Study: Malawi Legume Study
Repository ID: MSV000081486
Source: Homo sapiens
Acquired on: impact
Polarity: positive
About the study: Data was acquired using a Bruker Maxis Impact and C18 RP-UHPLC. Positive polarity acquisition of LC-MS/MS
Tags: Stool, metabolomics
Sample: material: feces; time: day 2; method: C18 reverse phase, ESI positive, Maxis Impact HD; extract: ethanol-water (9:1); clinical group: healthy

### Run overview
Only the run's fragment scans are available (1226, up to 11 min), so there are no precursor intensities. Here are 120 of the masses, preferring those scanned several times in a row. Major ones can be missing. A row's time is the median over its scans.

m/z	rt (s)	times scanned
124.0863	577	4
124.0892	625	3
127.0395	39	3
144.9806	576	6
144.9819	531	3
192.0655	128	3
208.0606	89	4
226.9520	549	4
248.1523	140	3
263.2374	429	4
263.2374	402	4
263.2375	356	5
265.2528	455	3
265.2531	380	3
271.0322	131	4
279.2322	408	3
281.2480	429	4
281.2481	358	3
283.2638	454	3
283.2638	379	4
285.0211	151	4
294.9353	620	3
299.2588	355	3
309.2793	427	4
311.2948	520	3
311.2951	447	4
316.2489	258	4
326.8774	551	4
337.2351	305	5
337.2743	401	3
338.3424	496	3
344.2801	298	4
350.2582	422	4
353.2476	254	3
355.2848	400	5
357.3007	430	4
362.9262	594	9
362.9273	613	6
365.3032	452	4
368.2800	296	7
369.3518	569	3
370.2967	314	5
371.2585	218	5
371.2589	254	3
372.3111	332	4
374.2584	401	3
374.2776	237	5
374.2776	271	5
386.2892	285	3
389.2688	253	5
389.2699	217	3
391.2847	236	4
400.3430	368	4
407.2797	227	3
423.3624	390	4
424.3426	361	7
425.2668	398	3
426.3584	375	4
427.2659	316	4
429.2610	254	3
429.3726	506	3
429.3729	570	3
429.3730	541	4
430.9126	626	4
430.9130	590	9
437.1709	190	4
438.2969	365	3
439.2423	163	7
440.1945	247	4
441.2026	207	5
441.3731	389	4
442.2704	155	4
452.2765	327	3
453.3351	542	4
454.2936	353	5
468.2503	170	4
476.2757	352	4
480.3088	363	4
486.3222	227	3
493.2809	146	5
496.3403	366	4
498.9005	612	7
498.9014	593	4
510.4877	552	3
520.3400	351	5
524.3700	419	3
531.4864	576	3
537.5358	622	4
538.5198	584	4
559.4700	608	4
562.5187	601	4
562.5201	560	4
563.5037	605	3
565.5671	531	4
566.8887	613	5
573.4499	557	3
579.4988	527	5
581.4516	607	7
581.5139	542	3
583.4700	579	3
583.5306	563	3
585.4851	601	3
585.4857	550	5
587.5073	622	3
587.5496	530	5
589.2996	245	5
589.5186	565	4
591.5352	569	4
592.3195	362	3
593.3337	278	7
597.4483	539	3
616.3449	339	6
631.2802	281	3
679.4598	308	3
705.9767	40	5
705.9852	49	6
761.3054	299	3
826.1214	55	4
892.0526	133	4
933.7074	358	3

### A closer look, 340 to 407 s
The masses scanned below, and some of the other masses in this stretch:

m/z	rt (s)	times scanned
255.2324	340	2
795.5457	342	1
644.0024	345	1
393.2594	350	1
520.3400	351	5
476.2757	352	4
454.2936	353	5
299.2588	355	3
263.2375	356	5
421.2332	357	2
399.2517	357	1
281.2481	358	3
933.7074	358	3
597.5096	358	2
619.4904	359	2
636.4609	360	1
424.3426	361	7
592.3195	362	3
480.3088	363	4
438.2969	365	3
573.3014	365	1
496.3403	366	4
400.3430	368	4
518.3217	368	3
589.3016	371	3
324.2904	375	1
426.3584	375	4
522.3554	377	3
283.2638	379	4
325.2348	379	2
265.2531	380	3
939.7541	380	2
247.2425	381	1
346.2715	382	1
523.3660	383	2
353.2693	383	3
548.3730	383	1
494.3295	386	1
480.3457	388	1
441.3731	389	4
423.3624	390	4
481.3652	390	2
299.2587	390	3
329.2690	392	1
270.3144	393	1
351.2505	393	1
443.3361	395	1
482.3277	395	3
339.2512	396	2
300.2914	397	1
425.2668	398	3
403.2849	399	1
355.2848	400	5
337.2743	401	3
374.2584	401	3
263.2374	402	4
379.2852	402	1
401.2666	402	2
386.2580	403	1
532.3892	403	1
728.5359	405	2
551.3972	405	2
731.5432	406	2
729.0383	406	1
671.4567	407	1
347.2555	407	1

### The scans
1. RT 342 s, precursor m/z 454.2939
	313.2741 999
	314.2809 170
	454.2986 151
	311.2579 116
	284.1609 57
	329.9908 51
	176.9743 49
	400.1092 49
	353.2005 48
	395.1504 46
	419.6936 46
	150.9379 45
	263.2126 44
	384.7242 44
lysophosphatidylethanolamine; LPE 16:0; C21H44NO7P; [M+H]+.

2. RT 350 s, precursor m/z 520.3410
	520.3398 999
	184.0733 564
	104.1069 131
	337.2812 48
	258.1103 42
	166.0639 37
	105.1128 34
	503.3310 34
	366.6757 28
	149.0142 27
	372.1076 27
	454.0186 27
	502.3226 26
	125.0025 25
Fragment formulas: 258.1103 C8H21NO6P+, 184.0733 C5H15NO4P+, 166.0639 C12H8N+, 104.1069 C5H14NO+. Lipid: LPC 18:2 (C26H50NO7P, [M+H]+). Double-bond position and branching are not determined.

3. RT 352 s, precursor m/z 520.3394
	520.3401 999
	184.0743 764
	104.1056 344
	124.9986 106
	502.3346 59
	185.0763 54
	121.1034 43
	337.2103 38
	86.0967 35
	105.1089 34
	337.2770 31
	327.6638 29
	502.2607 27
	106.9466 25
Peaks explained: 124.9986 C2H6O4P+, 86.0967 C5H12N+. LPC 18:2, C26H50NO7P, [M+H]+; lysophosphatidylcholine by its class-specific fragments.

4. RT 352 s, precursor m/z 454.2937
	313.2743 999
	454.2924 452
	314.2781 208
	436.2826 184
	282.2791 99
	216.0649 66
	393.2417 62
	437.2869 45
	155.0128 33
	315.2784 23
Peaks explained: 436.2826 C21H43NO6P+, 313.2743 C19H37O3+. LPE 16:0, C21H44NO7P, [M+H]+; lysophosphatidylethanolamine by its class-specific fragments.

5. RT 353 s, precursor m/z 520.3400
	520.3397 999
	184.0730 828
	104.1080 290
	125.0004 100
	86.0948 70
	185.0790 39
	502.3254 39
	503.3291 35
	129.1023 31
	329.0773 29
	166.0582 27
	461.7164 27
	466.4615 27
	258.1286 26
Assigned ions: 184.0730 C5H15NO4P+, 125.0004 C2H6O4P+. LPC 18:2, C26H50NO7P, [M+H]+; lysophosphatidylcholine by its class-specific fragments.

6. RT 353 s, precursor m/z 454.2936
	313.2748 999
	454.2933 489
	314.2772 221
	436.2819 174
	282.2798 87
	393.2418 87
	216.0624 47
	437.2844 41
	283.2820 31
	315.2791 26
Assigned ions: 436.2819 C21H43NO6P+, 216.0624 C5H15NO6P+. [M+H]+ of LPE 16:0, C21H44NO7P (rule-based lipid annotation). Branching and the place of the chain on the backbone are not determined.

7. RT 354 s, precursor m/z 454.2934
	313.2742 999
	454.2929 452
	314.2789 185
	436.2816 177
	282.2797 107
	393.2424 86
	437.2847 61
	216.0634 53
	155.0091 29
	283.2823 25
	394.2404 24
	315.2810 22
Fragment formulas: 436.2816 C21H43NO6P+, 313.2742 C19H37O3+, 282.2797 C18H36NO+, 216.0634 C5H15NO6P+. Fragments are those of a lysophosphatidylethanolamine. Mass fits LPE 16:0, C21H44NO7P, as [M+H]+. Branching and the place of the chain on the backbone are not determined.

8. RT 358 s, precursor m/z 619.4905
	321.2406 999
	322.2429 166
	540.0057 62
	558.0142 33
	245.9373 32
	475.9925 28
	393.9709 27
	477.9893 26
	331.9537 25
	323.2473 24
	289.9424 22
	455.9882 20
Ion formula C36H68NaO6+; adduct and structure open.

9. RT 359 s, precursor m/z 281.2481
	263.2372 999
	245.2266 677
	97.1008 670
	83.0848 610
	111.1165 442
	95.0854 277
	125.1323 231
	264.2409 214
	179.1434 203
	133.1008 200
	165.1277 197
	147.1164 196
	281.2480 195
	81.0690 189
Peaks explained: 263.2372 C18H31O+, 245.2266 C18H29+. Ion formula C18H33O2+; adduct and structure open.

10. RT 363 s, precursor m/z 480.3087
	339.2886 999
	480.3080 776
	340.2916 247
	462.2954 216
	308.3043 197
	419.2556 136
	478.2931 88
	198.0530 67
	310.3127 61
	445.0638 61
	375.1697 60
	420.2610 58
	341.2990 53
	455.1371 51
Assigned ions: 462.2954 C23H45NO6P+, 419.2556 C21H40O6P+, 339.2886 C21H39O3+, 198.0530 C5H13NO5P+. Level 3: LPE 18:1 | C23H46NO7P | [M+H]+.

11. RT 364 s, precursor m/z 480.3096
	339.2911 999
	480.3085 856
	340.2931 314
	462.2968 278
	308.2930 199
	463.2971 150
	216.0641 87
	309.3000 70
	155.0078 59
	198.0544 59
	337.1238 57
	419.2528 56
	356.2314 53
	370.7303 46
Fragments: 462.2968 C23H45NO6P+, 308.2930 C20H38NO+. [M+H]+ of LPE 18:1, C23H46NO7P (rule-based lipid annotation).

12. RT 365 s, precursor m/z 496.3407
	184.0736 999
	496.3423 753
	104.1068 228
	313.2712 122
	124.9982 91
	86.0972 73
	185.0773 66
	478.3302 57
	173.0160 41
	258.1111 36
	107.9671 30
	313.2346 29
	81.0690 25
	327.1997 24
[M+H]+ of LPC 16:0, C24H50NO7P (rule-based lipid annotation).

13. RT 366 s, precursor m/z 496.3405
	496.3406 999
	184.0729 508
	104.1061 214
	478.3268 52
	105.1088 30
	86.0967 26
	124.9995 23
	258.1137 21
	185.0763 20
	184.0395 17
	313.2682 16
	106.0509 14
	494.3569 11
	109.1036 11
Fragments: 184.0729 C5H15NO4P+, 104.1061 C5H14NO+. Level 3: LPC 16:0 | C24H50NO7P | [M+H]+.

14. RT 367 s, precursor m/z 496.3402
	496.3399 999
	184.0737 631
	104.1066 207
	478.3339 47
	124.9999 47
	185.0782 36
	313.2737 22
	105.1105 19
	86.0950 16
Assigned product ions: 184.0737 C5H15NO4P+, 124.9999 C2H6O4P+, 104.1066 C5H14NO+. Lipid: LPC 16:0 (C24H50NO7P, [M+H]+).

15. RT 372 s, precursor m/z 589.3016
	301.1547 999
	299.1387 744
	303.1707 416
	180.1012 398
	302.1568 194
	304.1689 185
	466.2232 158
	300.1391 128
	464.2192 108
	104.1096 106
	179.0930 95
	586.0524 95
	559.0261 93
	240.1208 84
Peaks explained: 464.2192 C31H30NO3+, 304.1689 C21H22NO+, 303.1707 C17H23N2O3+, 301.1547 C17H21N2O3+, 299.1387 C17H19N2O3+, 180.1012 C10H14NO2+. C33H41N4O6+; most likely C33H40N4O6 as [M+H]+. No structure assigned. Class: Tetrapyrroles and derivatives.

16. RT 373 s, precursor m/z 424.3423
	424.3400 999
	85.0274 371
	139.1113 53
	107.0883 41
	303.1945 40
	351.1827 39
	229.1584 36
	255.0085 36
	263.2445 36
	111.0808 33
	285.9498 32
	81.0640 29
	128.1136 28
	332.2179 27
Ion formula C25H46NO4+; adduct and structure open.

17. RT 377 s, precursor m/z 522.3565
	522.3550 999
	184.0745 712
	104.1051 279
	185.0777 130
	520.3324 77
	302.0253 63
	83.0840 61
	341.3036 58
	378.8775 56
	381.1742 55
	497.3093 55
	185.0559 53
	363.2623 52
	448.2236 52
Fragment formulas: 341.3036 C21H41O3+, 185.0559 C5H14O5P+. Ion formula C26H53NO7P+; adduct and structure open.

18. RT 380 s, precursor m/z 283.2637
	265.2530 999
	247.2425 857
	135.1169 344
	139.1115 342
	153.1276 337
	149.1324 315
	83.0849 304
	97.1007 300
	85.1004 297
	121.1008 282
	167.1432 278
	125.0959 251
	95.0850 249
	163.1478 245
Peaks explained: 265.2530 C18H33O+, 247.2425 C18H31+. Ion formula C18H35O2+; adduct and structure open.

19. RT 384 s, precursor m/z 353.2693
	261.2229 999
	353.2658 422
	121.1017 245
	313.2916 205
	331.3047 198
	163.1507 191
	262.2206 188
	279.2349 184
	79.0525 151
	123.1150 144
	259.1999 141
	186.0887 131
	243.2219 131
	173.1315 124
Peaks explained: 173.1315 C13H17+, 121.1017 C9H13+. Best ion formula, uncertain: C21H37O4+.

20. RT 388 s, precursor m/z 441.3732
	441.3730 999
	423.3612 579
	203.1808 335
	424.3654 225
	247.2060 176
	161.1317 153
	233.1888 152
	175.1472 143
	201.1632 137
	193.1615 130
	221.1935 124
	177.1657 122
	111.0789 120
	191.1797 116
Losses from the precursor: H2O to 423.3612. Ion formula C30H49O2+; adduct and structure open. A better scan would help confirm this.

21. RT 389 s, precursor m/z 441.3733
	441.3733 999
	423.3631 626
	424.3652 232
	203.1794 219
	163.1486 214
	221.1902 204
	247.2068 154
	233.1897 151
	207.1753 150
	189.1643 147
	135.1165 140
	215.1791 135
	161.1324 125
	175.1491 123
Ion formula C30H49O2+; adduct and structure open.

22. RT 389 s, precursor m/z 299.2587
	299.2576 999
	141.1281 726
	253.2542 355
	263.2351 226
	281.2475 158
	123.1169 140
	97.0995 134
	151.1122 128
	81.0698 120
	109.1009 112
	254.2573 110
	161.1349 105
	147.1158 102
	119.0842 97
Losses from the precursor: H2O to 281.2475. Ion formula C18H35O3+; adduct and structure open. A better scan would help confirm this.

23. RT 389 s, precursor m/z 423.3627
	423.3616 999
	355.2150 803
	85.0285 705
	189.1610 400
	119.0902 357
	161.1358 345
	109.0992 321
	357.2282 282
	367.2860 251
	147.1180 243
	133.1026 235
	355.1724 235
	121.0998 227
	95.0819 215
Ion formula C30H47O+; adduct and structure open. A better scan would help confirm this. Some main peaks are unassigned, so the spectrum may be mixed.

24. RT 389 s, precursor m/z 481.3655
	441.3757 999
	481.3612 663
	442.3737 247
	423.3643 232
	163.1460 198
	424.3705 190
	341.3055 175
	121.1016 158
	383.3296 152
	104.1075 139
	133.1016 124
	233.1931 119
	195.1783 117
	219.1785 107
Ion formula C30H50NaO3+; adduct and structure open. A better scan would help confirm this.

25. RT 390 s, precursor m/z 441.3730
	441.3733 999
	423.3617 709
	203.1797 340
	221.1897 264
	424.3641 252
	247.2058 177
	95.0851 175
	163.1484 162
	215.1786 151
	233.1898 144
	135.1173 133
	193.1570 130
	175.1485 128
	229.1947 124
Fragments: 423.3617 C30H47O+, 247.2058 C17H27O+, 221.1897 C15H25O+, 203.1797 C15H23+. Ion formula C30H49O2+; adduct and structure open.

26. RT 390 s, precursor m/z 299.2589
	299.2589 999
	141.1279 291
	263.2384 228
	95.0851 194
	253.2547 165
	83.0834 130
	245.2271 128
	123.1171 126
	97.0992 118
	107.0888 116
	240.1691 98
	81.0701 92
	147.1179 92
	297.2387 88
Losses from the precursor: 3 H2O to 245.2271. Ion formula C18H35O3+; adduct and structure open. A better scan would help confirm this.

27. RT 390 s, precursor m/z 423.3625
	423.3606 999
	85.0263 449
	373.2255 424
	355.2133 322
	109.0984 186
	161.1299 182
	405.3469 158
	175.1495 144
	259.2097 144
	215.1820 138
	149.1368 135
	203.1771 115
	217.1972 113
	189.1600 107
Best ion formula, uncertain: C30H47O+. Some main peaks are unassigned, so the spectrum may be mixed.

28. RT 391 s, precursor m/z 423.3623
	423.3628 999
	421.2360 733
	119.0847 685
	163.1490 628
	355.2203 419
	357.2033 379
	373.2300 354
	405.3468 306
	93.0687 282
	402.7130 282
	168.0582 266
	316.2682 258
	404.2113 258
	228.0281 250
Best ion formula, uncertain: C30H47O+. A better scan would help confirm this. Some main peaks are unassigned, so the spectrum may be mixed.

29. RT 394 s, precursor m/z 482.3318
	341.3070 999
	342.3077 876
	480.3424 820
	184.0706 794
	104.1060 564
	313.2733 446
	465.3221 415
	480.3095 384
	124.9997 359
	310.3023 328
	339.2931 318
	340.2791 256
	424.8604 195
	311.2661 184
Fragments with one fitting formula: 104.1060 C5H14NO+. Commonly read as 104.1060 (choline), though other structures fit. No confident formula. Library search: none.

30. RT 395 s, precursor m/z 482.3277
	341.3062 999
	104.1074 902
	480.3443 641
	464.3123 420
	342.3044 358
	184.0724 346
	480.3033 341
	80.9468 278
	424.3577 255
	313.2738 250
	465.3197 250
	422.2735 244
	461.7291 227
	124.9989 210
Losses from the precursor: C2H8NO4P to 341.3062. Fragments with one fitting formula: 104.1074 C5H14NO+. Commonly read as 104.1074 (choline), though other structures fit. No confident formula. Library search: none.

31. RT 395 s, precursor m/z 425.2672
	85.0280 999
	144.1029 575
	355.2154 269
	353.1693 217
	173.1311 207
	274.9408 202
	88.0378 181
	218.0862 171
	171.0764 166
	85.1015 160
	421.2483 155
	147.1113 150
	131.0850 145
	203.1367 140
Best ion formula, uncertain: C27H37O4+. A better scan would help confirm this. Some main peaks are unassigned, so the spectrum may be mixed.

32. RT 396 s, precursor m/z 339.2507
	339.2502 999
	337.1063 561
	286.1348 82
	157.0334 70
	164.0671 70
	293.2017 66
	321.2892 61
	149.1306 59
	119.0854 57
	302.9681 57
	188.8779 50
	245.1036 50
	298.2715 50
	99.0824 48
Best ion formula, uncertain: C18H36NaO4+. A better scan would help confirm this.

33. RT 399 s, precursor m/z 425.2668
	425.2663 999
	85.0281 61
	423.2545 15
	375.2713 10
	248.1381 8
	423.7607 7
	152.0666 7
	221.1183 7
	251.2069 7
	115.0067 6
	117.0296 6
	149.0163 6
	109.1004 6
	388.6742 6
Best ion formula, uncertain: C27H37O4+. A better scan would help confirm this.

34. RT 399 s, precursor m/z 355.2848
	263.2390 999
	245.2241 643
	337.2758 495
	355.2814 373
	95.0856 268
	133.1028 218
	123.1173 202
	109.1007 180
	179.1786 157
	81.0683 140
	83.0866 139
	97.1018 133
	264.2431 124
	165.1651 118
Ion formula C21H39O4+; adduct and structure open. A better scan would help confirm this.

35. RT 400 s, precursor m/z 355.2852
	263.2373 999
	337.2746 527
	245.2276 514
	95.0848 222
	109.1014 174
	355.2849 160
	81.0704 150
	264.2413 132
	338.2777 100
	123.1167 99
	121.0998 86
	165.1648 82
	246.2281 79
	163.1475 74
Assigned ions: 263.2373 C18H31O+, 109.1014 C8H13+, 95.0848 C7H11+. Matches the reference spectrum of MG 18:2: C21H38O4, ion [M+H]+.

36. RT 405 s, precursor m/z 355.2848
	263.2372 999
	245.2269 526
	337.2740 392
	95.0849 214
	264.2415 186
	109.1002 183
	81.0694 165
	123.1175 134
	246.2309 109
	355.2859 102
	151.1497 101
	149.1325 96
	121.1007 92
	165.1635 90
Assigned product ions: 263.2372 C18H31O+, 245.2269 C18H29+. MG 18:2, C21H38O4, [M+H]+ (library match). Double-bond position and branching are not determined.

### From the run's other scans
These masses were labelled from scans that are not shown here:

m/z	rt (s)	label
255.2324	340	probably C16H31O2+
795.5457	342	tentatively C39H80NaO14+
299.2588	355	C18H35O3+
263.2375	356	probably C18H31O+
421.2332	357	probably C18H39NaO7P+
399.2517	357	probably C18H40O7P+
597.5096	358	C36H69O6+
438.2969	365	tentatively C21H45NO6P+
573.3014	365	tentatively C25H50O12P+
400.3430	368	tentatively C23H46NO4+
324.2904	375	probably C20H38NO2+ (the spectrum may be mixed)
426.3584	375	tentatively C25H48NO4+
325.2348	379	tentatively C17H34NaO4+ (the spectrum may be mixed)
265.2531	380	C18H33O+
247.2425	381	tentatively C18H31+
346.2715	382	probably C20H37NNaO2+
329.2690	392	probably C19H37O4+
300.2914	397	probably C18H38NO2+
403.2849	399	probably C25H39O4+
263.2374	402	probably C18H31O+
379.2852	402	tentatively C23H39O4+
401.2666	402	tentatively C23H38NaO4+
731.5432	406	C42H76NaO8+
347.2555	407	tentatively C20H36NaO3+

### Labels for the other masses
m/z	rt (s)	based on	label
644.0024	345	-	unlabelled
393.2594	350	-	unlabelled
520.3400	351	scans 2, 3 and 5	LPC 18:2, C26H50NO7P [M+H]+
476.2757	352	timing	probably [M+Na]+ of the molecule that gives 454.2936 (LPE 16:0)
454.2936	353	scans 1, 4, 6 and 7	LPE 16:0, C21H44NO7P [M+H]+
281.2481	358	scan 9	C18H33O2+
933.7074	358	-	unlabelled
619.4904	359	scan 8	C36H68NaO6+
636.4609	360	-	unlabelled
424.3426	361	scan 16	C25H46NO4+
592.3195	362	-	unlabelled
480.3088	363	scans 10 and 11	LPE 18:1, C23H46NO7P [M+H]+
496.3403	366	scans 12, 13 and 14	LPC 16:0, C24H50NO7P [M+H]+
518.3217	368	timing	probably [M+Na]+ of the molecule that gives 496.3403 (LPC 16:0)
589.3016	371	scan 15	probably C33H40N4O6 [M+H]+
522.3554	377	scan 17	C26H53NO7P+
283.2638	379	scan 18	C18H35O2+
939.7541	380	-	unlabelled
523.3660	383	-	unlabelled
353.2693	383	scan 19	tentatively C21H37O4+
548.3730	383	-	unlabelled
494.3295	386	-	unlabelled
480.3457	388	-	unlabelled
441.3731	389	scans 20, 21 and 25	probably C30H49O2+
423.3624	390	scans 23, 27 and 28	probably C30H47O+ (the spectrum may be mixed)
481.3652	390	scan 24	probably C30H50NaO3+
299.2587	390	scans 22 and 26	probably C18H35O3+
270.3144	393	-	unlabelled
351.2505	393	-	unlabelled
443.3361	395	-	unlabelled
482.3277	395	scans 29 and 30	unlabelled
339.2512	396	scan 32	tentatively C18H36NaO4+
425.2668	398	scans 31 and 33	tentatively C27H37O4+ (the spectrum may be mixed)
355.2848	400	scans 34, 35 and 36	putatively MG 18:2, C21H38O4 [M+H]+
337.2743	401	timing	probably [M+H-H2O]+ of the molecule that gives 355.2848 (putatively MG 18:2)
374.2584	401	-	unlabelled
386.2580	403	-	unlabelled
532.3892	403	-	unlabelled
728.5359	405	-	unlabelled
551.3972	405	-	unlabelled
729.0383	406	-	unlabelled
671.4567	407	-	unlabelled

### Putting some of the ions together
- At 353 s, 2 masses probably come from one molecule, LPE 16:0 (C21H44NO7P): 454.2936 [M+H]+ and 476.2757 [M+Na]+.
- At 366 s, 2 masses probably come from one molecule, LPC 16:0 (C24H50NO7P): 496.3403 [M+H]+ and 518.3217 [M+Na]+.
- At 400 s, 2 masses probably come from one molecule, putatively MG 18:2 (C21H38O4): 355.2848 [M+H]+ and 337.2743 [M+H-H2O]+.